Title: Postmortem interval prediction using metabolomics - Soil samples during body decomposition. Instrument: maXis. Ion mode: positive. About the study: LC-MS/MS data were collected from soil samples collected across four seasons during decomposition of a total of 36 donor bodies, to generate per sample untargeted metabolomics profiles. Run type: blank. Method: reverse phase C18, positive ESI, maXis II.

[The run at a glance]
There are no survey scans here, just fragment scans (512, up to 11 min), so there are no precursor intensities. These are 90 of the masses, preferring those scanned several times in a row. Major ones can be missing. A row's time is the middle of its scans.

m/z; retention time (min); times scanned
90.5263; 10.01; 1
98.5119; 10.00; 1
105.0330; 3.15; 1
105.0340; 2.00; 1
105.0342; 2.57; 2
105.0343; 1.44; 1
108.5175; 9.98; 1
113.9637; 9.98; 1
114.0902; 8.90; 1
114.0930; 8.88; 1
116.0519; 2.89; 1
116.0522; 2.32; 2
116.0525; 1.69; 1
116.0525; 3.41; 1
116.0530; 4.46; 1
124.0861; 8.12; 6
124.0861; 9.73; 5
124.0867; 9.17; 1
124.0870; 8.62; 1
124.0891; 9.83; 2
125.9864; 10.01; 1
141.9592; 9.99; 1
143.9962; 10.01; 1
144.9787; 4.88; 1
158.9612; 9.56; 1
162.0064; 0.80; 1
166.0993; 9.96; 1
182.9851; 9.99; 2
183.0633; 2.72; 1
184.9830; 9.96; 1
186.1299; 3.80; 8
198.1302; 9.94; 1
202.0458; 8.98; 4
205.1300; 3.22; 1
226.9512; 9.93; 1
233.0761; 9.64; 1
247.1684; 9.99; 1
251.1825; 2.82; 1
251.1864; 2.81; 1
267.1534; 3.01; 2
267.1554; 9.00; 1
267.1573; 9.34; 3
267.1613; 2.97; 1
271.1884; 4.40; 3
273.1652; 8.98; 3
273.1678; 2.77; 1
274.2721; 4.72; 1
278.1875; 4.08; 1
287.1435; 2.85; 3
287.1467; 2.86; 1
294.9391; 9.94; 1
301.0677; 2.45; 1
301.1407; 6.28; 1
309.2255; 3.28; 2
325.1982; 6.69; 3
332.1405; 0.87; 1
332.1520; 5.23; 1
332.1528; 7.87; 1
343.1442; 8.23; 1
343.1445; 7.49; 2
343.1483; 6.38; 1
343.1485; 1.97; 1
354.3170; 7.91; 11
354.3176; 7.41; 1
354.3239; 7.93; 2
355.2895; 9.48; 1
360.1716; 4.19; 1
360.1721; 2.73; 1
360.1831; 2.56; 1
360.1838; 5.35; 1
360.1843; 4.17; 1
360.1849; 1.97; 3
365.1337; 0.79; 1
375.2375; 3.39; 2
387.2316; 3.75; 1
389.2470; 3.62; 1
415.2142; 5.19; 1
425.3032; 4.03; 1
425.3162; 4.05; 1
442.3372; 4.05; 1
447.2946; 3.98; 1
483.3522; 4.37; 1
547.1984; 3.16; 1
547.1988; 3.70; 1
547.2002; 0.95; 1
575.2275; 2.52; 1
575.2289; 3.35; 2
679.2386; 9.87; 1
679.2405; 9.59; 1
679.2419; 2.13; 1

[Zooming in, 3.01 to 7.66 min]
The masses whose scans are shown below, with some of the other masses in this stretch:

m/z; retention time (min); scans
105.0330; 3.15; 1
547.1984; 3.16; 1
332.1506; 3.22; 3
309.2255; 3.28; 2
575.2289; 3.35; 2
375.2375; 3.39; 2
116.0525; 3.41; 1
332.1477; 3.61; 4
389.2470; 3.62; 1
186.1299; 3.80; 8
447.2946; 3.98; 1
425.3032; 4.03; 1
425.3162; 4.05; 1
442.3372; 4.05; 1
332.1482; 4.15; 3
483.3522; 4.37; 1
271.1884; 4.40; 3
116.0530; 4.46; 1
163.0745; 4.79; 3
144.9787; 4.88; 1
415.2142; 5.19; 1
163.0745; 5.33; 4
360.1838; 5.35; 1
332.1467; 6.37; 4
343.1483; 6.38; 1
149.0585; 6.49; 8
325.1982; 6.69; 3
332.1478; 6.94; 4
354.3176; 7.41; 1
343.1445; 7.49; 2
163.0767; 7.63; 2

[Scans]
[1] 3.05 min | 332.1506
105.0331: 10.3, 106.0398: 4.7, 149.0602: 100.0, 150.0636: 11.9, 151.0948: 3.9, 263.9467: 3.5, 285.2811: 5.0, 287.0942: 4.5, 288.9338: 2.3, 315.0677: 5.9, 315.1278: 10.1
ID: [M+NH4]+ of C18H18O5: Diethylene glycol dibenzoate, O=C(OCCOCCOC(=O)c1ccccc1)c1ccccc1. Class: Benzene and substituted derivatives.
Candidates for C18H18O5 [M+NH4]+, with the chance of each: 95% Diethylene glycol dibenzoate, O=C(OCCOCCOC(=O)c1ccccc1)c1ccccc1; 5% something else
Peak assignments: 287.0942 C16H15O5+ loss of C2H7N; 149.0602 C9H9O2+ (*CCOC(=O)c1ccccc1); 105.0331 C7H5O+ benzoyl

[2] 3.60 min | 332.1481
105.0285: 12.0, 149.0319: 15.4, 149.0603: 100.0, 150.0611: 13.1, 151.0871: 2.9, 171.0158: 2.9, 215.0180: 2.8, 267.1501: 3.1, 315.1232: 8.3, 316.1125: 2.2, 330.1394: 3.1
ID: [M+NH4]+ of C18H18O5: Diethylene glycol dibenzoate, O=C(OCCOCCOC(=O)c1ccccc1)c1ccccc1. Class: Benzene and substituted derivatives.
Candidates for C18H18O5 [M+NH4]+, with the chance of each: 95% Diethylene glycol dibenzoate, O=C(OCCOCCOC(=O)c1ccccc1)c1ccccc1; 5% something else
Peak assignments: 315.1232 C18H19O5+ loss of NH3; 149.0603 C9H9O2+ (*CCOC(=O)c1ccccc1)

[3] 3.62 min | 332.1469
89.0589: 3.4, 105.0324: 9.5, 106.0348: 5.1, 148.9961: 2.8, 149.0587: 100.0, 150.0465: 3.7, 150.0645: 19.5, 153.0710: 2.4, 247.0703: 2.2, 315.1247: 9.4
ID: [M+NH4]+ of C18H18O5: Diethylene glycol dibenzoate, O=C(OCCOCCOC(=O)c1ccccc1)c1ccccc1. Class: Benzene and substituted derivatives.
Candidates for C18H18O5 [M+NH4]+, with the chance of each: 96% Diethylene glycol dibenzoate, O=C(OCCOCCOC(=O)c1ccccc1)c1ccccc1; 4% something else
Peak assignments: 315.1247 C18H19O5+ loss of NH3; 149.0587 C9H9O2+ (*CCOC(=O)c1ccccc1); 105.0324 C7H5O+ benzoyl

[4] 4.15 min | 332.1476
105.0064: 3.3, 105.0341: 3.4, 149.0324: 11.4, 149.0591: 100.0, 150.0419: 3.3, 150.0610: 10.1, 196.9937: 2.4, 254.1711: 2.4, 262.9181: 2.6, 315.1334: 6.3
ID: [M+NH4]+ of C18H18O5: Diethylene glycol dibenzoate, O=C(OCCOCCOC(=O)c1ccccc1)c1ccccc1. Class: Benzene and substituted derivatives.
Candidates for C18H18O5 [M+NH4]+, with the chance of each: 95% Diethylene glycol dibenzoate, O=C(OCCOCCOC(=O)c1ccccc1)c1ccccc1; 5% something else
Peak assignments: 149.0591 C9H9O2+ (*CCOC(=O)c1ccccc1)

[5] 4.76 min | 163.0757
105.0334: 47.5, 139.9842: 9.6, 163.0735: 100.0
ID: Composition C10H11O2+; not identified further.
Candidates, with the chance of each: 15% Benzoylacetone, CC(=O)CC(=O)c1ccccc1 as [M+H]+; 15% Allyl benzoate, C=CCOC(=O)c1ccccc1 as [M+H]+; 4% 3-hydroxypropyl benzoate, O=C(OCCCO)c1ccccc1 as [M+H-H2O]+; 66% something else
Peak assignments: 163.0735 C10H11O2+ precursor; 105.0334 C7H5O+ loss of C3H6O

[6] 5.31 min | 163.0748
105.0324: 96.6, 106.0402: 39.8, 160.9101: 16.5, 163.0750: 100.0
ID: Ion C10H11O2+, likely [M+H]+ of C10H10O2; structure open.
Candidates for C10H10O2 [M+H]+, with the chance of each: 37% Benzoylacetone, CC(=O)CC(=O)c1ccccc1; 13% Allyl benzoate, C=CCOC(=O)c1ccccc1; 8% 1-(7-methoxycyclohepta-1,3,4,6-tetraen-1-yl)ethanone, COC1=CC=C=CC=C1C(C)=O; 42% something else
Peak assignments: 163.0750 C10H11O2+ precursor; 105.0324 C7H5O+ loss of C3H6O

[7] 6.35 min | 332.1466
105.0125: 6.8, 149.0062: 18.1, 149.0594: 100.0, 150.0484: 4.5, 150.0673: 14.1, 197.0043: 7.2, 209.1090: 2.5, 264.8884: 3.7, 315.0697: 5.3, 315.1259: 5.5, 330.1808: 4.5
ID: Composition C18H22NO5+; not identified further.
Peak assignments: 315.1259 C18H19O5+ loss of NH3; 149.0594 C9H9O2+ loss of C9H13NO3

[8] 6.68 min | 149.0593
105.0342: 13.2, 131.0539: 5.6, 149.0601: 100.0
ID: Ion C9H9O2+, likely [M+H]+ of C9H8O2; structure open.
Candidates for C9H8O2 [M+H]+, with the chance of each: 8% 8aH-chromen-4-ol, OC1=C2C=CC=CC2OC=C1; 6% Cinnamic acid, O=C(O)C=Cc1ccccc1; 86% something else
Peak assignments: 149.0601 C9H9O2+ precursor; 105.0342 C7H5O+ loss of C2H4O

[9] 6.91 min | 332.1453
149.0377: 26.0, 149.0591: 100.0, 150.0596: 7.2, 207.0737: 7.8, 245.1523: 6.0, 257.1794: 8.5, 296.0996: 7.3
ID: Composition C18H22NO5+; not identified further.
Peak assignments: 245.1523 C16H21O2+ loss of C2HNO3; 149.0591 C9H9O2+ loss of C9H13NO3

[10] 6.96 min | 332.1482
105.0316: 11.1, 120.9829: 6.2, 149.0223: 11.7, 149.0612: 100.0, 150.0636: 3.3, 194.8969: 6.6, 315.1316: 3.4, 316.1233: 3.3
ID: [M+NH4]+ of C18H18O5: Diethylene glycol dibenzoate, O=C(OCCOCCOC(=O)c1ccccc1)c1ccccc1.
Candidates for C18H18O5 [M+NH4]+, with the chance of each: 95% Diethylene glycol dibenzoate, O=C(OCCOCCOC(=O)c1ccccc1)c1ccccc1; 5% something else
Peak assignments: 149.0612 C9H9O2+ (*CCOC(=O)c1ccccc1); 149.0223 C8H5O3+ loss of C10H17NO2; 105.0316 C7H5O+ benzoyl

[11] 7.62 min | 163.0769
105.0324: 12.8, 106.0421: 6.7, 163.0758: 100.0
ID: Composition C10H11O2+; not identified further.
Candidates for C10H10O2 [M+H]+, with the chance of each: 31% Benzoylacetone, CC(=O)CC(=O)c1ccccc1; 14% Allyl benzoate, C=CCOC(=O)c1ccccc1; 55% something else
Peak assignments: 163.0758 C10H11O2+ precursor; 105.0324 C7H5O+ loss of C3H6O

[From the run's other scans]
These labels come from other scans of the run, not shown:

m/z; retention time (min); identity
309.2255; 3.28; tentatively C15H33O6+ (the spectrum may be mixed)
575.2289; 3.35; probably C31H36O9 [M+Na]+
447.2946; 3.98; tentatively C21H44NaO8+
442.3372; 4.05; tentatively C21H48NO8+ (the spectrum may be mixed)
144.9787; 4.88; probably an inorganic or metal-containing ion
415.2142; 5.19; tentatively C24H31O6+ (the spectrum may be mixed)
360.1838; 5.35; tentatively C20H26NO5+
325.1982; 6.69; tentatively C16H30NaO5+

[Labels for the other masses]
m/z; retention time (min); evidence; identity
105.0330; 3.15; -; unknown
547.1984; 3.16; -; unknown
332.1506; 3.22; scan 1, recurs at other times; Diethylene glycol dibenzoate, C18H18O5 [M+NH4]+, usually a lab contaminant (perhaps background, or a peak's tail)
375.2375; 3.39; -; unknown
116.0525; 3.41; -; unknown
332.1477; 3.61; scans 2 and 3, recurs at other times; Diethylene glycol dibenzoate, C18H18O5 [M+NH4]+, usually a lab contaminant (perhaps background, or a peak's tail)
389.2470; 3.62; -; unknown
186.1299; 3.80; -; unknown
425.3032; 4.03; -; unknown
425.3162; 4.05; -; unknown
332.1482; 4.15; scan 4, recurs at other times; Diethylene glycol dibenzoate, C18H18O5 [M+NH4]+, usually a lab contaminant (perhaps background, or a peak's tail)
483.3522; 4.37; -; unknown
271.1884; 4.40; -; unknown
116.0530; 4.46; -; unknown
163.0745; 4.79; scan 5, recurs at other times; C10H11O2+ (perhaps background, or a peak's tail)
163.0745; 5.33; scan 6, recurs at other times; probably C10H10O2 [M+H]+ (perhaps background, or a peak's tail)
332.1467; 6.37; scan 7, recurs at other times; C18H22NO5+ (perhaps background, or a peak's tail)
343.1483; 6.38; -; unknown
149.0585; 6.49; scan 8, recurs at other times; probably C9H8O2 [M+H]+ (perhaps background, or a peak's tail)
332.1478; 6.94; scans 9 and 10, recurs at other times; Diethylene glycol dibenzoate, C18H18O5 [M+NH4]+, usually a lab contaminant (perhaps background, or a peak's tail)
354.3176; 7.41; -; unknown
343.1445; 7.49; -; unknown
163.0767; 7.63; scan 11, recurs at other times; C10H11O2+ (perhaps background, or a peak's tail)